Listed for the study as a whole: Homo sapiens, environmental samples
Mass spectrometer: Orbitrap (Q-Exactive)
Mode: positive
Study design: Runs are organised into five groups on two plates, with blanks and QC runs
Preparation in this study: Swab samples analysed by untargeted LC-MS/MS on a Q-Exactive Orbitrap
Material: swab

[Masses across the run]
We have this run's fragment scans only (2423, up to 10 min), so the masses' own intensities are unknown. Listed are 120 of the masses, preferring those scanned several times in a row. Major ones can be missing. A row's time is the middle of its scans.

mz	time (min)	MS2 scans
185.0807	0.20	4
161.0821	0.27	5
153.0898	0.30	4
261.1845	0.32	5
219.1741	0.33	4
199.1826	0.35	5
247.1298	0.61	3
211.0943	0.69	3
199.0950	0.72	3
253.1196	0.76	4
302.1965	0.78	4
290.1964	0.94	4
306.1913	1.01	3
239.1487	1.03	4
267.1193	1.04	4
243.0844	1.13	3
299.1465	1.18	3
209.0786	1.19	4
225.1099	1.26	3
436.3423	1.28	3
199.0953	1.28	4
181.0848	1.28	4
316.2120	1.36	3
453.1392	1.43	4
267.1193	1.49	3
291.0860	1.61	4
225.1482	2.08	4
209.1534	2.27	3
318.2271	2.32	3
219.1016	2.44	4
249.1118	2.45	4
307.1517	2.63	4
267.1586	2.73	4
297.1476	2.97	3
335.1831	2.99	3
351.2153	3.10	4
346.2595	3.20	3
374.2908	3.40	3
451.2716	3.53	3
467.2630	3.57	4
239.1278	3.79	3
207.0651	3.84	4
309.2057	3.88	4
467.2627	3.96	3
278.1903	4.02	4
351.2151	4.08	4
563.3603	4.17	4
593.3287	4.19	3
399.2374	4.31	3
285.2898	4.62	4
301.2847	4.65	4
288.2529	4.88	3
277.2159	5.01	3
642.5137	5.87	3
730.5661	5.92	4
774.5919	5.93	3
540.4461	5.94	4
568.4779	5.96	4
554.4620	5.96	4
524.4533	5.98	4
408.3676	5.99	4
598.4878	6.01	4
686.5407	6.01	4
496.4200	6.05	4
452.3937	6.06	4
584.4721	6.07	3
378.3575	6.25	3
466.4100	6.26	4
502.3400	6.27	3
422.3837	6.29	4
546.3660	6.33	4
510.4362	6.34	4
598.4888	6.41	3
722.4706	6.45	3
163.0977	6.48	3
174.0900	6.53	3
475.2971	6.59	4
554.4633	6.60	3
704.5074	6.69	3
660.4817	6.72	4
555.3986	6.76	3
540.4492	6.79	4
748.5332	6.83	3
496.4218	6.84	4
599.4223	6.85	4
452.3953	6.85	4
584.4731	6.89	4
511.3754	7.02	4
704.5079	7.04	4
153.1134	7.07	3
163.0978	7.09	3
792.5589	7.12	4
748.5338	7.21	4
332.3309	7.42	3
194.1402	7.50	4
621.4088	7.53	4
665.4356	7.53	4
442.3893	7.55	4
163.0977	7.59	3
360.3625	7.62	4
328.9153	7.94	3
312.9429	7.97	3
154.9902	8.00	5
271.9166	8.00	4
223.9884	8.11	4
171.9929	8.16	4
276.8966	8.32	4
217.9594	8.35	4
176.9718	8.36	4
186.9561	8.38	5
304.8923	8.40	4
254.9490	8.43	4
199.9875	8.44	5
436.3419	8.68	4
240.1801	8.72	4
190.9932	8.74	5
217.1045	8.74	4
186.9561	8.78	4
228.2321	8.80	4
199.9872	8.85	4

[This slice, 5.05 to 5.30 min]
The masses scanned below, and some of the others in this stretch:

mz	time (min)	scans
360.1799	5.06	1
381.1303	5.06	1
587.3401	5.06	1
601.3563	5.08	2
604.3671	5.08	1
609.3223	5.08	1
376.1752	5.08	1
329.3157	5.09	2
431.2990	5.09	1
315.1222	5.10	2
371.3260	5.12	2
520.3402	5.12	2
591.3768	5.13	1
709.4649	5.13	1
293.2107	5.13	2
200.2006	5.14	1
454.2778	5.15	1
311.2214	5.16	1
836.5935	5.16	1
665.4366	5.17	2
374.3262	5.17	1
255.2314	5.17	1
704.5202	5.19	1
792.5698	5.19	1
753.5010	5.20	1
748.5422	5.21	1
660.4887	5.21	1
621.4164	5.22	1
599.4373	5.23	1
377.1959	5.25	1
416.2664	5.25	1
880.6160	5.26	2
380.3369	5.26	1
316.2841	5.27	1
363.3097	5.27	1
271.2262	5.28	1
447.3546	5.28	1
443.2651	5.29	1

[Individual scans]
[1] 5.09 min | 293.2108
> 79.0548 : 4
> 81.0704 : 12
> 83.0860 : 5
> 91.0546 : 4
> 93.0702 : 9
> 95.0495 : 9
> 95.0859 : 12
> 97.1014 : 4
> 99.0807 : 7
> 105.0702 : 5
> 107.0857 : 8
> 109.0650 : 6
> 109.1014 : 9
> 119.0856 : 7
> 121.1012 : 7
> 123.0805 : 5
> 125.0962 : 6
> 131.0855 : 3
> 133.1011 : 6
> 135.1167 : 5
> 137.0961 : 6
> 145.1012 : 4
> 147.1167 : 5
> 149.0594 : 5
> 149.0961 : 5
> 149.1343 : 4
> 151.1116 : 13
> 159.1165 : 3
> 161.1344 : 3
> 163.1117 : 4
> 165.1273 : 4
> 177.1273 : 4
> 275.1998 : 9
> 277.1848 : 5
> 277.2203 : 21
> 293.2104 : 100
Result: Mass differences fit H2O to 275.1998. Assigned ions: 151.1116 C10H15O+, 95.0859 C7H11+, 81.0704 C6H9+. Ion formula C18H29O3+; adduct and structure open.

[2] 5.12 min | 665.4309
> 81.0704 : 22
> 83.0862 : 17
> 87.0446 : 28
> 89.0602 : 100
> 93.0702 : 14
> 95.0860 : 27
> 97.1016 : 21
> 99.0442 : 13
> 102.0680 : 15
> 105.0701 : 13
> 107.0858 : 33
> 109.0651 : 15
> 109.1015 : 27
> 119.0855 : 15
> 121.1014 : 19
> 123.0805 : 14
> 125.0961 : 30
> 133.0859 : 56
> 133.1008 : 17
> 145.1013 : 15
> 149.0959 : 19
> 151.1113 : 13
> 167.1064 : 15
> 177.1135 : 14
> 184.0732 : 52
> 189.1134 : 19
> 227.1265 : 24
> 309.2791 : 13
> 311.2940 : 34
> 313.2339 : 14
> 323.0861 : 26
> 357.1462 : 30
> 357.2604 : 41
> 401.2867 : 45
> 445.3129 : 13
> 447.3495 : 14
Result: Fragments with one fitting formula: 109.1015 C8H13+, 107.0858 C8H11+, 95.0860 C7H11+, 89.0602 C4H9O2+, 87.0446 C4H7O2+. Often a marker: 89.0602 (polyethylene glycol unit); isomers are possible. Formula: undetermined. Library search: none.

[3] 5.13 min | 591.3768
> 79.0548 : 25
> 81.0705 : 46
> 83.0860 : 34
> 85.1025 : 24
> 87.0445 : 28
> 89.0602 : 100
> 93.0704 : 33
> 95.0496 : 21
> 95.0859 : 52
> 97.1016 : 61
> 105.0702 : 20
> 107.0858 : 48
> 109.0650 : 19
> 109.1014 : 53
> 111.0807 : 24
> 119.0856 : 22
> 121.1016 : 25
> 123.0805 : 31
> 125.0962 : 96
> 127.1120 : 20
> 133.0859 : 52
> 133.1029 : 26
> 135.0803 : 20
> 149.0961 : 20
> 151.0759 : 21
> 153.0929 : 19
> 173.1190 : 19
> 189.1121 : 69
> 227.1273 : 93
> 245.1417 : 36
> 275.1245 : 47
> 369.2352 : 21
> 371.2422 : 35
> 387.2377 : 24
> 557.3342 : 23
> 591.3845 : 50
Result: Fragments with one fitting formula: 125.0962 C8H13O+, 109.1014 C8H13+, 97.1016 C7H13+, 95.0859 C7H11+, 89.0602 C4H9O2+. Often a marker: 89.0602 (polyethylene glycol unit); isomers are possible. Formula: undetermined. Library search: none.

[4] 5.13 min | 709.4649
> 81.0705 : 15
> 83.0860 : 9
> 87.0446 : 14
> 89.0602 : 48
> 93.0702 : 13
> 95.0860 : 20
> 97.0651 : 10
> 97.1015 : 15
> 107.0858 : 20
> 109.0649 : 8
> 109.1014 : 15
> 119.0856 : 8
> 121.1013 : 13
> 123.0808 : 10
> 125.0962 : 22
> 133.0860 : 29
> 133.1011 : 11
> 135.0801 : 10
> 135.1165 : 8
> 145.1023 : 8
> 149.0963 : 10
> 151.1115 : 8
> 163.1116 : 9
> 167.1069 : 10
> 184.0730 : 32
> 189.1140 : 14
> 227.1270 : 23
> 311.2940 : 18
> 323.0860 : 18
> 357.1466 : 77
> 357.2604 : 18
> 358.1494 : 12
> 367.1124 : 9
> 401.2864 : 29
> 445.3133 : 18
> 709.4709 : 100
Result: Fragments with one fitting formula: 125.0962 C8H13O+, 109.1014 C8H13+, 107.0858 C8H11+, 95.0860 C7H11+, 89.0602 C4H9O2+. Often a marker: 89.0602 (polyethylene glycol unit); isomers are possible. Formula: undetermined. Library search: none.

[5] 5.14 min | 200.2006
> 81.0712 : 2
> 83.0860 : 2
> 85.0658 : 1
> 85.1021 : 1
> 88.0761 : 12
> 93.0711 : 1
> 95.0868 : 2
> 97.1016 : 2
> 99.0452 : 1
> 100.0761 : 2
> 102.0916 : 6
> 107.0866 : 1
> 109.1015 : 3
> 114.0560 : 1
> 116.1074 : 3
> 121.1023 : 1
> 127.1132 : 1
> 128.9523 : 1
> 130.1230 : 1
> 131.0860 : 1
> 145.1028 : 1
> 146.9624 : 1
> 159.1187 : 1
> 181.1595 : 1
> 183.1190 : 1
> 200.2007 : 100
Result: Assigned product ions: 116.1074 C6H14NO+, 109.1015 C8H13+, 102.0916 C5H12NO+, 88.0761 C4H10NO+. Likely Dodecanamide, CCCCCCCCCCCC(N)=O or a close isomer (C12H25NO, [M+H]+).

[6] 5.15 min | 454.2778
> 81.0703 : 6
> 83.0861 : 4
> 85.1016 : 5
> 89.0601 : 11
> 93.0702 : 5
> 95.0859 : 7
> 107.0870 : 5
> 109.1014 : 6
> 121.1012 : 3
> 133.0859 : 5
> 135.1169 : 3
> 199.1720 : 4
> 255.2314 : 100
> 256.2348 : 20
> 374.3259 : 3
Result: Fragments with one fitting formula: 109.1014 C8H13+, 95.0859 C7H11+, 93.0702 C7H9+, 89.0601 C4H9O2+, 81.0703 C6H9+. Candidate ion formulas, none certain: C24H40NO7+ 0.11; C22H41NNaO7+ 0.09. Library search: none.

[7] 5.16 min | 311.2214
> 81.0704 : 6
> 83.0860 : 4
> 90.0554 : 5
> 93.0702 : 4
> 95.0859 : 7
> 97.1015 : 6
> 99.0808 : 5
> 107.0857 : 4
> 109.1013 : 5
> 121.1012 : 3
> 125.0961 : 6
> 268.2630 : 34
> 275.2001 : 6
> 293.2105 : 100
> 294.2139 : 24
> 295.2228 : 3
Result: Mass differences fit H2O to 293.2105. Fragment formulas: 293.2105 C18H29O3+, 275.2001 C18H27O2+, 125.0961 C8H13O+, 97.1015 C7H13+, 95.0859 C7H11+, 81.0704 C6H9+. Ion C18H31O4+, likely [M+H]+ of C18H30O4; structure open.

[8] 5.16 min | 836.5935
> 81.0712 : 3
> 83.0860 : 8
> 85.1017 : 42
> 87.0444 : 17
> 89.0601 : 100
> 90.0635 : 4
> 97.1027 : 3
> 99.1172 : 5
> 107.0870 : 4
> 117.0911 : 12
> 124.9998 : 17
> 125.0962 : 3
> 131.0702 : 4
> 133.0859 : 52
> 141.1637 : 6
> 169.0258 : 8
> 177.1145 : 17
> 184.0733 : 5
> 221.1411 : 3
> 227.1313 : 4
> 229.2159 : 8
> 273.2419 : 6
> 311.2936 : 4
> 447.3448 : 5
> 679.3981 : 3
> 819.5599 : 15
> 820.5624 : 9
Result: Fragment formulas: 820.5624 C39H82NO16+, 117.0911 C6H13O2+, 89.0601 C4H9O2+, 87.0444 C4H7O2+, 85.1017 C6H13+, 83.0860 C6H11+. [M+NH4]+ of C40H82O16; a weak lead is CCCCCCCCCCOCCOCCOCCOCCOCCOCCOCCOCCOCCOCCOCCOCCOCCOCCOCCO or something close to it. Likely class: Organooxygen compounds.
Ranked candidates for C40H82O16 [M+NH4]+: CCCCCCCCCCOCCOCCOCCOCCOCCOCCOCCOCCOCCOCCOCCOCCOCCOCCOCCO: 43%; none of these: 57%

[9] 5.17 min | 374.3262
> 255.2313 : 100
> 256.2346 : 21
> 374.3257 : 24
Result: Likely bis(2-hydroxyethyl)-methyl-(2-tetradecanoyloxyethyl)azanium, CCCCCCCCCCCCCC(=O)OCC[N+](C)(CCO)CCO or a close isomer (C21H44NO4, [M]+).

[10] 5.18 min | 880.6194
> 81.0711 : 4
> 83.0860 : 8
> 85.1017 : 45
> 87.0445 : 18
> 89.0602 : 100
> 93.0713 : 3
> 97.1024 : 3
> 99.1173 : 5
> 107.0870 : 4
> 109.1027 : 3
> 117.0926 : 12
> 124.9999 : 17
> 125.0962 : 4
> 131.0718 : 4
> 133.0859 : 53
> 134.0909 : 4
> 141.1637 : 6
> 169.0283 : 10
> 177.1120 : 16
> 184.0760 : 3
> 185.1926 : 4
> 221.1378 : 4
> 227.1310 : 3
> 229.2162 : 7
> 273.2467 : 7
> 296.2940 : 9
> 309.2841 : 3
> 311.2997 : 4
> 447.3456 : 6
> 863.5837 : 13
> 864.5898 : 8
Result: Ion C42H90NO17+, likely [M+NH4]+ of C42H86O17; structure open. This scan alone may not settle the call.
Ranked candidates for C42H86O17 [M+NH4]+: CCCCCCCCCCOCCOCCOCCOCCOCCOCCOCCOCCOCCOCCOCCOCCOCCOCCOCCOCCO: 25%; none of these: 75%

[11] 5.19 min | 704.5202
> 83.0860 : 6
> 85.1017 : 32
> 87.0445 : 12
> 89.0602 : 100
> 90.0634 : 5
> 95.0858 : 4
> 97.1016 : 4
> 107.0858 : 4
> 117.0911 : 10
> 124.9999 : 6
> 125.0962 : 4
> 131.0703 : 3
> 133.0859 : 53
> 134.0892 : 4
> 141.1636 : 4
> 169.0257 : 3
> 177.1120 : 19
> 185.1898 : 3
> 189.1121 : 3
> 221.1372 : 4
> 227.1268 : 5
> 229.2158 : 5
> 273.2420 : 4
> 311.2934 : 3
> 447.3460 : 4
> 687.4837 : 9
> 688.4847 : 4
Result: Candidate ion formulas, none certain: C38H75NO8P+ 0.62. If right, neutral C38H74NO8P, [M+H]+. Under C38H75NO8P+: fragment formulas: 117.0911 C6H13O2+, 87.0445 C4H7O2+, 85.1017 C6H13+. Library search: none.

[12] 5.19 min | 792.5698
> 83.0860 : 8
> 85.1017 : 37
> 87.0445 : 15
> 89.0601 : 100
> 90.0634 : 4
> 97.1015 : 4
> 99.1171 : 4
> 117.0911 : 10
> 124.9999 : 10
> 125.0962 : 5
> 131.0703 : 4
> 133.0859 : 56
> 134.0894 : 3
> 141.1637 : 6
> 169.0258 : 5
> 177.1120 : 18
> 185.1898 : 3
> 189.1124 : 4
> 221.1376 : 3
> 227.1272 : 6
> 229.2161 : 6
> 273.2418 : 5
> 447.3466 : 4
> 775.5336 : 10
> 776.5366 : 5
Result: [M+NH4]+ of C38H78O15; a weak lead is CCCCCCCCCCOCCOCCOCCOCCOCCOCCOCCOCCOCCOCCOCCOCCOCCOCCO or something close to it. This scan alone may not settle the call.

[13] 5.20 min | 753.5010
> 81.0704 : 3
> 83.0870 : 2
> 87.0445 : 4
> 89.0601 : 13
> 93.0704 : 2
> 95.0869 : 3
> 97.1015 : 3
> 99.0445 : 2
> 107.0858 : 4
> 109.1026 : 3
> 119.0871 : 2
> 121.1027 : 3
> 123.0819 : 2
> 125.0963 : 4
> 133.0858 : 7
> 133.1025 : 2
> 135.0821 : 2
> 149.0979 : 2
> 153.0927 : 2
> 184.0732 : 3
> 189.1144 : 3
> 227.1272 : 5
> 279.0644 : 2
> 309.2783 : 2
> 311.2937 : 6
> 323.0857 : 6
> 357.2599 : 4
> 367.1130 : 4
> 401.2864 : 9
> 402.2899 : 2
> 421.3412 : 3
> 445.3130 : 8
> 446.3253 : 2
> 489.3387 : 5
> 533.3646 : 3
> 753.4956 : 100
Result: Best ion formula, uncertain: C36H74NaO14+. This ion alone may not settle the call.

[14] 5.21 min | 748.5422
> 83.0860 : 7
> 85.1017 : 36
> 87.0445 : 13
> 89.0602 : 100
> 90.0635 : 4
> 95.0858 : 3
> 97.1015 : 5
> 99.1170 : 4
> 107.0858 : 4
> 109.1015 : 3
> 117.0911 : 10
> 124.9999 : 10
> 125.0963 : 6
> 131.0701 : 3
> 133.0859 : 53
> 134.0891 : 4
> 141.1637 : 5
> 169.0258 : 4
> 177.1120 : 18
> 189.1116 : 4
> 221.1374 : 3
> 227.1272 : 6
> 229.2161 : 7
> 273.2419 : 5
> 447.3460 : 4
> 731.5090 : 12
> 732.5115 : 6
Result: Ion C36H78NO14+, likely [M+NH4]+ of C36H74O14; structure open. This scan alone may not settle the call.
Ranked candidates for C36H74O14 [M+NH4]+: CCCCCCCCCCOCCOCCOCCOCCOCCOCCOCCOCCOCCOCCOCCOCCOCCO: 28%; none of these: 72%

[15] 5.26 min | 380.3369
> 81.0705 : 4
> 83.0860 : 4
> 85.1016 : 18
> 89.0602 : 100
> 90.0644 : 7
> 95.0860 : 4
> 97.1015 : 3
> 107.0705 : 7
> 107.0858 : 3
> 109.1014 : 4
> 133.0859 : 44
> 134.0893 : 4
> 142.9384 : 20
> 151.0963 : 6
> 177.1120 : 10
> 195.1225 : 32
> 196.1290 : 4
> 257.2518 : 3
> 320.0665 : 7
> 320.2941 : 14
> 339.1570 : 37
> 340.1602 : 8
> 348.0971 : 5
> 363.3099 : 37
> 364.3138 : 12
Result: Mass differences fit NH3 to 363.3099. Fragment formulas: 363.3099 C20H43O5+, 195.1225 C8H19O5+, 151.0963 C6H15O4+, 107.0705 C4H11O3+, 85.1016 C6H13+, 81.0705 C6H9+. [M+NH4]+ of C20H42O5; a weak lead is 3,6,9,12-Tetraoxatetracosan-1-ol, CCCCCCCCCCCCOCCOCCOCCOCCO or something close to it.

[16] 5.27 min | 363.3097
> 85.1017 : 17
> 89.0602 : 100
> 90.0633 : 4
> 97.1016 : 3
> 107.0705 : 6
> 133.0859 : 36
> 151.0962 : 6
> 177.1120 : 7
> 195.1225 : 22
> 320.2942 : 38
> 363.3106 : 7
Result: Comes out with scan 15, and together they fit one molecule, C20H42O5, as [M+NH4]+ there and [M+H]+ here. Assigned product ions: 195.1225 C8H19O5+, 151.0962 C6H15O4+, 85.1017 C6H13+. [M+H]+ of C20H42O5; a weak lead is 3,6,9,12-Tetraoxatetracosan-1-ol, CCCCCCCCCCCCOCCOCCOCCOCCO or something close to it. Likely class: Organooxygen compounds.
Ranked candidates for C20H42O5 [M+H]+: 3,6,9,12-Tetraoxatetracosan-1-ol, CCCCCCCCCCCCOCCOCCOCCOCCO: 30%; 2-[2-[2-[2-(3-methylundecoxy)ethoxy]ethoxy]ethoxy]ethanol, CCCCCCCCC(C)CCOCCOCCOCCOCCO: 3%; none of these: 67%

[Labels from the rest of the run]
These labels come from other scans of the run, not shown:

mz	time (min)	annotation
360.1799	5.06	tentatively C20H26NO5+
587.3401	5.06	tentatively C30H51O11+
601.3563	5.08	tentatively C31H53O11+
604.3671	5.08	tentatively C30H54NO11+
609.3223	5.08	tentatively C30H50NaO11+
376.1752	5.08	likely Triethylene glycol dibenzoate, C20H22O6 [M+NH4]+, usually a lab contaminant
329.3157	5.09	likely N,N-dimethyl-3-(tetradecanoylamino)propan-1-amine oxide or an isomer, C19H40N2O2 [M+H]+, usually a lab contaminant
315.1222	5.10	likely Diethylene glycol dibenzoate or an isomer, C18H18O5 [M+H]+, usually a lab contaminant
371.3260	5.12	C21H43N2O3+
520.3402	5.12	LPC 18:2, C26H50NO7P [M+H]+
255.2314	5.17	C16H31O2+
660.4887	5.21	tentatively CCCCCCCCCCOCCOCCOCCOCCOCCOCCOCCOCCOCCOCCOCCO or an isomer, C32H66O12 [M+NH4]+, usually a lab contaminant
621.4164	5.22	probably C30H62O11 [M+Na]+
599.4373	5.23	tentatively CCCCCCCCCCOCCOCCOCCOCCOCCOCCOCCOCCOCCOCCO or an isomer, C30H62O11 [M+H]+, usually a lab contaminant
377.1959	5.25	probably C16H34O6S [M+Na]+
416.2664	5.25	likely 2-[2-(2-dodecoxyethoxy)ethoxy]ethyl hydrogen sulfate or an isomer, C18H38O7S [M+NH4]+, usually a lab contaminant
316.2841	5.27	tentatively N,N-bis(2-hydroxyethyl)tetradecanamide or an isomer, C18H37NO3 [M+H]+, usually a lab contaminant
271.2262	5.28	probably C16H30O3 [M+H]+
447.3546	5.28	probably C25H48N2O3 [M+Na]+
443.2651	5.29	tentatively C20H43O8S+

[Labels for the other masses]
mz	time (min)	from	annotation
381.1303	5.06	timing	probably [M+Na]+ of the molecule that gives 376.1752 (likely Triethylene glycol dibenzoate), usually a lab contaminant
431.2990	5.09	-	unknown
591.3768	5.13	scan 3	unknown
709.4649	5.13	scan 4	unknown
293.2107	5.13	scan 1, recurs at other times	C18H29O3+ (perhaps background, or a peak's tail)
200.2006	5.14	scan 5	likely Dodecanamide or an isomer, C12H25NO [M+H]+, usually a lab contaminant
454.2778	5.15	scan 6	unknown
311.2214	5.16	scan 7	probably C18H30O4 [M+H]+
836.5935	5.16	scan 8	tentatively CCCCCCCCCCOCCOCCOCCOCCOCCOCCOCCOCCOCCOCCOCCOCCOCCOCCOCCO or an isomer, C40H82O16 [M+NH4]+, usually a lab contaminant
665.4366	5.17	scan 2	unknown
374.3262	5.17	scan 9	likely bis(2-hydroxyethyl)-methyl-(2-tetradecanoyloxyethyl)azanium or an isomer, C21H44NO4 [M]+, usually a lab contaminant
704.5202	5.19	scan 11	unknown
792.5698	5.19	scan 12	tentatively CCCCCCCCCCOCCOCCOCCOCCOCCOCCOCCOCCOCCOCCOCCOCCOCCOCCO or an isomer, C38H78O15 [M+NH4]+, usually a lab contaminant
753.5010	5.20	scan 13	tentatively C36H74NaO14+
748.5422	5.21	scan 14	probably C36H74O14 [M+NH4]+
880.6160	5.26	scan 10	probably C42H86O17 [M+NH4]+
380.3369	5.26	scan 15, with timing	probably [M+NH4]+ of the molecule that gives 363.3097 (tentatively 3,6,9,12-Tetraoxatetracosan-1-ol or an isomer), usually a lab contaminant
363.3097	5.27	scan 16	tentatively 3,6,9,12-Tetraoxatetracosan-1-ol or an isomer, C20H42O5 [M+H]+, usually a lab contaminant

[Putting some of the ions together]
- At 5.08 min, 2 masses probably come from one molecule, likely Triethylene glycol dibenzoate (C20H22O6), usually a lab contaminant: 376.1752 [M+NH4]+ and 381.1303 [M+Na]+.
- At 5.27 min, 2 masses probably come from one molecule, tentatively 3,6,9,12-Tetraoxatetracosan-1-ol or an isomer (C20H42O5), usually a lab contaminant: 363.3097 [M+H]+ and 380.3369 [M+NH4]+.